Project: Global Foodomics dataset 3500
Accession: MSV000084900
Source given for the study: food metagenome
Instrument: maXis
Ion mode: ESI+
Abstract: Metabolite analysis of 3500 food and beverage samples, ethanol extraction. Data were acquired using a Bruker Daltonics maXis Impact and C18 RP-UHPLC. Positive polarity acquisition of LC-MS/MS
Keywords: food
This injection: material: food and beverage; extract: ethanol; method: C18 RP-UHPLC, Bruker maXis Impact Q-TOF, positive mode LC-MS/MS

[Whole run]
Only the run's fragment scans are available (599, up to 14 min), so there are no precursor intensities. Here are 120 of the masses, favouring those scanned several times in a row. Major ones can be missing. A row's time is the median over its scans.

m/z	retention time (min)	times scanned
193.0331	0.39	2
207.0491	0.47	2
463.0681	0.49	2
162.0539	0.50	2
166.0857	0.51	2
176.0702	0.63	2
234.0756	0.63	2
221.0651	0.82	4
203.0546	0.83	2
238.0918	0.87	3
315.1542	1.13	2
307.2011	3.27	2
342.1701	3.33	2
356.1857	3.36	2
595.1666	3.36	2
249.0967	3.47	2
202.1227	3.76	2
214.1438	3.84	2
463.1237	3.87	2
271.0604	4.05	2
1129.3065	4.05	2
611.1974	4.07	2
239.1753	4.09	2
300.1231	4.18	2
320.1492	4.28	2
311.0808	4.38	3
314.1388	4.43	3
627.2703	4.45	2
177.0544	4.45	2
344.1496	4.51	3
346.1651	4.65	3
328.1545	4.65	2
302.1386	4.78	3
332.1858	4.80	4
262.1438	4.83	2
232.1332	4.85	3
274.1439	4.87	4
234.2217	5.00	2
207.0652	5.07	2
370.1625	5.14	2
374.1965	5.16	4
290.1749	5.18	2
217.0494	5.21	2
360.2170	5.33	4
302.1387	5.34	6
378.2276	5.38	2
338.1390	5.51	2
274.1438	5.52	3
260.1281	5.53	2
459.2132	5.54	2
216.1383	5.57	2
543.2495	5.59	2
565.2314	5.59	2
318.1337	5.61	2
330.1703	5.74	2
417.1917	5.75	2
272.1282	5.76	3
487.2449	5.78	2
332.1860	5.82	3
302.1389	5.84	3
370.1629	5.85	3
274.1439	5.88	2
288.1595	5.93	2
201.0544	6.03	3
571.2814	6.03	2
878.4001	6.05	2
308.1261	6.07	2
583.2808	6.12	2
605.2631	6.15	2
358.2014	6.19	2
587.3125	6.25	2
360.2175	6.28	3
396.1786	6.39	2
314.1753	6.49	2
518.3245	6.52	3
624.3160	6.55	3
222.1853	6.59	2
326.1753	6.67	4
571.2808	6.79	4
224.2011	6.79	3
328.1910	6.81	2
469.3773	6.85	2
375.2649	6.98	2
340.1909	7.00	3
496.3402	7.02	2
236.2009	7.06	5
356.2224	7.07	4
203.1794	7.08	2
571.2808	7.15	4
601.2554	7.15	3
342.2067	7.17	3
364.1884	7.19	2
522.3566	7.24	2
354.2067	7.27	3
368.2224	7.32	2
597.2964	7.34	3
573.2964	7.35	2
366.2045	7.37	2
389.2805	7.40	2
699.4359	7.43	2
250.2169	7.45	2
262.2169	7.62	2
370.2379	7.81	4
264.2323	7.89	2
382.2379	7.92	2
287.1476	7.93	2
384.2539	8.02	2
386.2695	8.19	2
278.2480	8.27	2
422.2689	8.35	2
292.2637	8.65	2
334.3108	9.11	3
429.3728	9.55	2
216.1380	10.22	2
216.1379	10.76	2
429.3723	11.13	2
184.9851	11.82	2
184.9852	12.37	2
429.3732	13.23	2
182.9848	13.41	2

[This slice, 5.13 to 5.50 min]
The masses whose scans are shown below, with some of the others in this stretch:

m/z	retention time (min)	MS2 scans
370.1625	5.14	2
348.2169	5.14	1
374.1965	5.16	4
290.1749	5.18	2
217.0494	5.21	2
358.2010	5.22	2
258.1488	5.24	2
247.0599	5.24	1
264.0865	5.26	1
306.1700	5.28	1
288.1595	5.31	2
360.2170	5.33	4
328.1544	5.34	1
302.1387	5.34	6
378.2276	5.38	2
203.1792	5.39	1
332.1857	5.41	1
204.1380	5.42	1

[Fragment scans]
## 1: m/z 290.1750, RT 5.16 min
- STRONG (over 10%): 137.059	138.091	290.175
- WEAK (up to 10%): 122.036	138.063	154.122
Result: The ion is C17H24NO3+. Class: Phenols.
Annotated peaks:
290.175: precursor
154.122: C9H16NO+ (loss of C8H8O2)
138.091: C8H12NO+ (loss of C9H12O2)
137.059: C8H9O2+ (loss of C9H15NO)

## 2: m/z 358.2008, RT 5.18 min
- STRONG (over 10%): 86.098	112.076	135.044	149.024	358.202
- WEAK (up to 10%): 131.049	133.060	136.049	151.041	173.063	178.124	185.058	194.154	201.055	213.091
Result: The ion is C21H28NO4+. Class: Benzodioxoles.
Annotated peaks:
358.202: precursor
213.091: C14H13O2+ (loss of C7H15NO2)
201.055: C12H9O3+ (loss of C9H19NO)
194.154: C12H20NO+ (loss of C9H8O3)
149.024: C8H5O3+
131.049: C9H7O+
112.076: C6H10NO+

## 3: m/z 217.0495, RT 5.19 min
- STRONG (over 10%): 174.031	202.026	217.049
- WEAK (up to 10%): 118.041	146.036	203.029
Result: Putatively Bergapten (C12H8O4, [M+H]+): COc1c2ccoc2cc2oc(=O)ccc12 Could also be Isobergaptene (COc1cc2occc2c2oc(=O)ccc12). Belongs to Coumarins and derivatives.
Annotated peaks:
217.049: precursor
202.026: C11H6O4+•
174.031: C10H6O3+•

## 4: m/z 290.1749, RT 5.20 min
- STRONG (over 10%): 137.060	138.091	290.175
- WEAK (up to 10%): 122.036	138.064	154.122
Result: The ion is C17H24NO3+. Class: Phenols.
Annotated peaks:
290.175: precursor
154.122: C9H16NO+ (loss of C8H8O2)
138.091: C8H12NO+ (loss of C9H12O2)
137.060: C8H9O2+ (loss of C9H15NO)

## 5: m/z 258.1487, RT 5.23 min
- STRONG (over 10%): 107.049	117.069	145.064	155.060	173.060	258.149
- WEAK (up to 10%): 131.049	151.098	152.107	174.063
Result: The ion is C16H20NO2+.
Annotated peaks:
258.149: precursor
173.060: C11H9O2+ (loss of C5H11N)
152.107: C9H14NO+ (loss of C7H6O)
145.064: C10H9O+ (loss of C6H11NO)
131.049: C9H7O+ (loss of C7H13NO)
117.069: C9H9+ (loss of C7H11NO2)
107.049: C7H7O+ (loss of C9H13NO)

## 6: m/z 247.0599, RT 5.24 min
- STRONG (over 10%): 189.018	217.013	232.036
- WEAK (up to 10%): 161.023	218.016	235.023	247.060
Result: [M+H]+ of Isopimpinellin (C13H10O5); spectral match. o1c(=O)ccc2c(OC)c3ccoc3c(OC)c12 Stereochemistry is not determined. Class: Coumarins and derivatives.
Annotated peaks:
247.060: precursor
232.036: C12H8O5+•
161.023: C9H5O3+ (loss of C4H6O2)

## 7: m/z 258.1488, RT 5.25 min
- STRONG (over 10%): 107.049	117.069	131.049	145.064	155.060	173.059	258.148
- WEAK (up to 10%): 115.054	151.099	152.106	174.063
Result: The ion is C16H20NO2+.
Annotated peaks:
258.148: precursor
173.059: C11H9O2+ (loss of C5H11N)
152.106: C9H14NO+ (loss of C7H6O)
145.064: C10H9O+ (loss of C6H11NO)
131.049: C9H7O+ (loss of C7H13NO)
117.069: C9H9+ (loss of C7H11NO2)
115.054: C9H7+ (loss of C7H13NO2)
107.049: C7H7O+ (loss of C9H13NO)

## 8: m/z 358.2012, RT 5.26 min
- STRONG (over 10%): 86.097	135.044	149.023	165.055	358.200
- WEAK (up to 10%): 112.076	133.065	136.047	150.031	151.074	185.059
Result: Ranked ion formulas (unconfirmed): C21H28NO4+ 0.76. If C21H28NO4+: fragments: 185.059 C12H9O2+, 165.055 C9H9O3+, 149.023 C8H5O3+, 133.065 C9H9O+. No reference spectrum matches.

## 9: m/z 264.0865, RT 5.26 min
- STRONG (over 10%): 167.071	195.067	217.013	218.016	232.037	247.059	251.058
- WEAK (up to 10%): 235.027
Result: Appears at about the same time as scan 6, and the two masses fit one molecule, C13H10O5, as [M+H]+ there and [M+NH4]+ here. Tentatively Isopimpinellin, COc1c2ccoc2c(OC)c2oc(=O)ccc12 (C13H10O5, [M+NH4]+). Much of the strong signal is not assigned to this ion.

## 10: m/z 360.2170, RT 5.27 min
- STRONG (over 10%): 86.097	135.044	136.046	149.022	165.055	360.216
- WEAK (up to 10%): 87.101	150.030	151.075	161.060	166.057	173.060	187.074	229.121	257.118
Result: The ion is C21H30NO4+.
Annotated peaks:
360.216: precursor
257.118: C16H17O3+ (loss of C5H13NO)
187.074: C12H11O2+ (loss of C9H19NO2)
173.060: C11H9O2+ (loss of C10H21NO2)
165.055: C9H9O3+ (loss of C12H21NO)
161.060: C10H9O2+ (loss of C11H21NO2)
151.075: C9H11O2+
86.097: C5H12N+

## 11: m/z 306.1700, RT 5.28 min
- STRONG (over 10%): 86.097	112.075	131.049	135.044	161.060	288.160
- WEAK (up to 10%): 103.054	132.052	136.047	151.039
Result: C17H24NO4+; most likely C17H23NO4 as [M+H]+. No structure assigned. Class: Benzodioxoles.
Annotated peaks:
288.160: C17H22NO3+ (loss of H2O)
161.060: C10H9O2+ (loss of C7H15NO2)
151.039: C8H7O3+ (loss of C9H17NO)
131.049: C9H7O+ (loss of C8H17NO3)
112.075: C6H10NO+ (loss of C11H14O3)
103.054: C8H7+
86.097: C5H12N+

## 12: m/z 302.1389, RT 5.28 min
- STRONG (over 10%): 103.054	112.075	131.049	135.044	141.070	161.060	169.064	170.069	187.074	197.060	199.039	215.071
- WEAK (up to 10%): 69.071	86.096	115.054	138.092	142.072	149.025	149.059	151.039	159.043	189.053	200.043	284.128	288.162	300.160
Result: C17H20NO4+; most likely C17H19NO4 as [M+H]+. No structure assigned. This scan alone may not settle the call.
Annotated peaks:
284.128: C17H18NO3+ (loss of H2O)
215.071: C13H11O3+ (loss of C4H9NO)
199.039: C12H7O3+ (loss of C5H13NO)
197.060: C13H9O2+ (loss of C4H11NO2)
187.074: C12H11O2+ (loss of C5H9NO2)
169.064: C12H9O+ (loss of C5H11NO3)
161.060: C10H9O2+ (loss of C7H11NO2)
159.043: C10H7O2+ (loss of C7H13NO2)
151.039: C8H7O3+ (loss of C9H13NO)
149.059: C9H9O2+ (loss of C8H11NO2)
141.070: C11H9+ (loss of C6H11NO4)
138.092: C8H12NO+ (loss of C9H8O3)
131.049: C9H7O+ (loss of C8H13NO3)
115.054: C9H7+ (loss of C8H13NO4)
112.075: C6H10NO+ (loss of C11H10O3)
103.054: C8H7+ (loss of C9H13NO4)
86.096: C5H12N+
69.071: C5H9+

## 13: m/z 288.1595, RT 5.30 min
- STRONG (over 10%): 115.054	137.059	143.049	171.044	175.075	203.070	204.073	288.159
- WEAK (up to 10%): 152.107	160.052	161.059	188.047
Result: The ion is C17H22NO3+. Class: Phenols.
Annotated peaks:
288.159: precursor
203.070: C12H11O3+ (loss of C5H11N)
175.075: C11H11O2+ (loss of C6H11NO)
171.044: C11H7O2+ (loss of C6H15NO)
161.059: C10H9O2+ (loss of C7H13NO)
152.107: C9H14NO+ (loss of C8H8O2)
143.049: C10H7O+ (loss of C7H15NO2)
137.059: C8H9O2+ (loss of C9H13NO)
115.054: C9H7+ (loss of C8H15NO3)

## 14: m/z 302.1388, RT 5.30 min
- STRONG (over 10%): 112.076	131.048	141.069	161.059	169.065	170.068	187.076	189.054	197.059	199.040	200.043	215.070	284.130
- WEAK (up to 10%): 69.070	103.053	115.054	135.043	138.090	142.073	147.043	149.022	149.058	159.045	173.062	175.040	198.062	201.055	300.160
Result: C17H20NO4+; most likely C17H19NO4 as [M+H]+. No structure assigned. This scan alone may not settle the call.
Annotated peaks:
215.070: C13H11O3+ (loss of C4H9NO)
201.055: C12H9O3+ (loss of C5H11NO)
197.059: C13H9O2+ (loss of C4H11NO2)
189.054: C11H9O3+ (loss of C6H11NO)
187.076: C12H11O2+ (loss of C5H9NO2)
169.065: C12H9O+ (loss of C5H11NO3)
161.059: C10H9O2+ (loss of C7H11NO2)
149.022: C8H5O3+ (loss of C9H15NO)
147.043: C9H7O2+ (loss of C8H13NO2)
141.069: C11H9+ (loss of C6H11NO4)
131.048: C9H7O+ (loss of C8H13NO3)
115.054: C9H7+ (loss of C8H13NO4)
112.076: C6H10NO+ (loss of C11H10O3)
69.070: C5H9+

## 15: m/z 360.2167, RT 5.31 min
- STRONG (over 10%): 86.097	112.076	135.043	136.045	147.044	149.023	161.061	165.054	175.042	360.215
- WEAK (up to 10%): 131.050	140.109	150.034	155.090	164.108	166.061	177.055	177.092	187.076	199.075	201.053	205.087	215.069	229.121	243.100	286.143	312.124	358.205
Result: The ion is C21H30NO4+.
Annotated peaks:
360.215: precursor
286.143: C17H20NO3+ (loss of C4H10O)
229.121: C15H17O2+ (loss of C6H13NO2)
215.069: C13H11O3+ (loss of C8H19NO)
199.075: C13H11O2+ (loss of C8H19NO2)
177.055: C10H9O3+ (loss of C11H21NO)
165.054: C9H9O3+ (loss of C12H21NO)
149.023: C8H5O3+
147.044: C9H7O2+
131.050: C9H7O+
112.076: C6H10NO+
86.097: C5H12N+

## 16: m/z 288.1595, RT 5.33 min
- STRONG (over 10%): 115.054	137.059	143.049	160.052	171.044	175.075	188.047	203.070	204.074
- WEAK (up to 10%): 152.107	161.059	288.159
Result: The ion is C17H22NO3+. Class: Phenols.
Annotated peaks:
288.159: precursor
203.070: C12H11O3+ (loss of C5H11N)
188.047: C11H8O3+•
175.075: C11H11O2+ (loss of C6H11NO)
171.044: C11H7O2+ (loss of C6H15NO)
161.059: C10H9O2+ (loss of C7H13NO)
160.052: C10H8O2+•
152.107: C9H14NO+ (loss of C8H8O2)
143.049: C10H7O+ (loss of C7H15NO2)
137.059: C8H9O2+ (loss of C9H13NO)
115.054: C9H7+ (loss of C8H15NO3)

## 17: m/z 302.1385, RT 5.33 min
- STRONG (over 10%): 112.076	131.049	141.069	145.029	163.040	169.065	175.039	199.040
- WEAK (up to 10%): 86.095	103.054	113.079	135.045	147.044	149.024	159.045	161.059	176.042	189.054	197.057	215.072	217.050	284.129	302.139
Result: C17H20NO4+; most likely C17H19NO4 as [M+H]+. No structure assigned.
Annotated peaks:
302.139: precursor
284.129: C17H18NO3+ (loss of H2O)
217.050: C12H9O4+ (loss of C5H11N)
189.054: C11H9O3+ (loss of C6H11NO)
175.039: C10H7O3+ (loss of C7H13NO)
169.065: C12H9O+ (loss of C5H11NO3)
163.040: C9H7O3+ (loss of C8H13NO)
161.059: C10H9O2+ (loss of C7H11NO2)
149.024: C8H5O3+ (loss of C9H15NO)
147.044: C9H7O2+ (loss of C8H13NO2)
145.029: C9H5O2+ (loss of C8H15NO2)
141.069: C11H9+ (loss of C6H11NO4)
131.049: C9H7O+ (loss of C8H13NO3)
112.076: C6H10NO+ (loss of C11H10O3)
103.054: C8H7+ (loss of C9H13NO4)

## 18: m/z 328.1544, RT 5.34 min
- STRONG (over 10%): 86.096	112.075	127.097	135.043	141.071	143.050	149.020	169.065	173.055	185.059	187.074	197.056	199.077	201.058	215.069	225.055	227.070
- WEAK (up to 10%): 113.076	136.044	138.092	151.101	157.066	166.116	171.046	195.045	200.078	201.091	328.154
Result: Ion formula probably C19H22NO4+. This ion alone may not settle the call.
Annotated peaks:
328.154: precursor
227.070: C14H11O3+ (loss of C5H11NO)
225.055: C14H9O3+ (loss of C5H13NO)
201.091: C13H13O2+ (loss of C6H9NO2)
187.074: C12H11O2+ (loss of C7H11NO2)
185.059: C12H9O2+ (loss of C7H13NO2)
169.065: C12H9O+ (loss of C7H13NO3)

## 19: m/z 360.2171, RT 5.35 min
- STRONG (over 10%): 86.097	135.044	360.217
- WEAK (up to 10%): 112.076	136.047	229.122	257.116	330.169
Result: The ion is C21H30NO4+. Class: Benzodioxoles.
Annotated peaks:
360.217: precursor
330.169: C19H24NO4+ (loss of C2H6)
257.116: C16H17O3+ (loss of C5H13NO)
229.122: C15H17O2+ (loss of C6H13NO2)
112.076: C6H10NO+
86.097: C5H12N+

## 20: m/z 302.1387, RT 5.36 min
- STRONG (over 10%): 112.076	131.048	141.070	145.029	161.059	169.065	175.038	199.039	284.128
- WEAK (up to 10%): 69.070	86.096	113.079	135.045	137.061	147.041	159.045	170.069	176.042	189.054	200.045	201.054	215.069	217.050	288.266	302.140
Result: C17H20NO4+; most likely C17H19NO4 as [M+H]+. No structure assigned.
Annotated peaks:
302.140: precursor
284.128: C17H18NO3+ (loss of H2O)
217.050: C12H9O4+ (loss of C5H11N)
215.069: C13H11O3+ (loss of C4H9NO)
201.054: C12H9O3+ (loss of C5H11NO)
199.039: C12H7O3+ (loss of C5H13NO)
189.054: C11H9O3+ (loss of C6H11NO)
175.038: C10H7O3+ (loss of C7H13NO)
169.065: C12H9O+ (loss of C5H11NO3)
161.059: C10H9O2+ (loss of C7H11NO2)
159.045: C10H7O2+ (loss of C7H13NO2)
145.029: C9H5O2+ (loss of C8H15NO2)
141.070: C11H9+ (loss of C6H11NO4)
112.076: C6H10NO+ (loss of C11H10O3)
86.096: C5H12N+
69.070: C5H9+

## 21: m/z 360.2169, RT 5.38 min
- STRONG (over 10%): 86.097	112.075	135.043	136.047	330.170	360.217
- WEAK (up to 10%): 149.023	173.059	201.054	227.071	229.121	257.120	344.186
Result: The ion is C21H30NO4+. Class: Benzodioxoles.
Annotated peaks:
360.217: precursor
344.186: C20H26NO4+ (loss of CH4)
330.170: C19H24NO4+ (loss of C2H6)
229.121: C15H17O2+ (loss of C6H13NO2)
201.054: C12H9O3+ (loss of C9H21NO)
173.059: C11H9O2+ (loss of C10H21NO2)
149.023: C8H5O3+
112.075: C6H10NO+
86.097: C5H12N+

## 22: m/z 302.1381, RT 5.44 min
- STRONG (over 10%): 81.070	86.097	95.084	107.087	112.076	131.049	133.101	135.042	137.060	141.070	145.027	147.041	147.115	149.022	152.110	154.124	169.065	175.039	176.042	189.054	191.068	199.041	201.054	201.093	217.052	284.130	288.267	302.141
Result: C17H20NO4+; most likely C17H19NO4 as [M+H]+. No structure assigned.
Annotated peaks:
302.141: precursor
201.054: C12H9O3+ (loss of C5H11NO)
189.054: C11H9O3+ (loss of C6H11NO)
175.039: C10H7O3+ (loss of C7H13NO)
169.065: C12H9O+ (loss of C5H11NO3)
141.070: C11H9+ (loss of C6H11NO4)
137.060: C8H9O2+ (loss of C9H11NO2)
133.101: C10H13+ (loss of C7H7NO4)
131.049: C9H7O+ (loss of C8H13NO3)
112.076: C6H10NO+ (loss of C11H10O3)
86.097: C5H12N+
81.070: C6H9+

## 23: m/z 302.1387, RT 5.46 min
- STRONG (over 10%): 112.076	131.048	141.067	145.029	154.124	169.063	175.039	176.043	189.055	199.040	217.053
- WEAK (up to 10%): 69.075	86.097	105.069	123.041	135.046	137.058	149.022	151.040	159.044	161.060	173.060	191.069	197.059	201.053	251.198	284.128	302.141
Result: C17H20NO4+; most likely C17H19NO4 as [M+H]+. No structure assigned.
Annotated peaks:
302.141: precursor
284.128: C17H18NO3+ (loss of H2O)
197.059: C13H9O2+ (loss of C4H11NO2)
191.069: C11H11O3+ (loss of C6H9NO)
189.055: C11H9O3+ (loss of C6H11NO)
175.039: C10H7O3+ (loss of C7H13NO)
173.060: C11H9O2+ (loss of C6H11NO2)
161.060: C10H9O2+ (loss of C7H11NO2)
159.044: C10H7O2+ (loss of C7H13NO2)
131.048: C9H7O+ (loss of C8H13NO3)
112.076: C6H10NO+ (loss of C11H10O3)
105.069: C8H9+ (loss of C9H11NO4)
86.097: C5H12N+

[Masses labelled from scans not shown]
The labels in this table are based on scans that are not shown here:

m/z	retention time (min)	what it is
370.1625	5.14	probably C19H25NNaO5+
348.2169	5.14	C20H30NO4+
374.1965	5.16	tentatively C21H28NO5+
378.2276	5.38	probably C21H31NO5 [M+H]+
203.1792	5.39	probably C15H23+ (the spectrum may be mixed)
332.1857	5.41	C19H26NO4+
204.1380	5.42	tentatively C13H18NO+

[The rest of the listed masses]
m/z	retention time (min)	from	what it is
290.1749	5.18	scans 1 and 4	C17H24NO3+
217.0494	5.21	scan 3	putatively Bergapten or an isomer, C12H8O4 [M+H]+
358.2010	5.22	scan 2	C21H28NO4+
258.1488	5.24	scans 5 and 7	C16H20NO2+
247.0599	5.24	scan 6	putatively Isopimpinellin, C13H10O5 [M+H]+
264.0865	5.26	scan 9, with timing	probably [M+NH4]+ of the molecule that gives 247.0599 (putatively Isopimpinellin)
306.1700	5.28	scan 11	probably C17H23NO4 [M+H]+
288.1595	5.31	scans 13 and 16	C17H22NO3+
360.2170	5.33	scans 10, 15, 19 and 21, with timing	probably [M+H-H2O]+ of the molecule that gives 378.2276 (C21H31NO5)
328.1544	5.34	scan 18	tentatively C19H22NO4+
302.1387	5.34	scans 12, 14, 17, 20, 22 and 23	probably C17H19NO4 [M+H]+

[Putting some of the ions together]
- At 5.24 min, 2 masses probably come from one molecule, putatively Isopimpinellin (C13H10O5): 247.0599 [M+H]+ and 264.0865 [M+NH4]+.
- At 5.38 min, 2 masses probably come from one molecule, C21H31NO5: 378.2276 [M+H]+ and 360.2170 [M+H-H2O]+.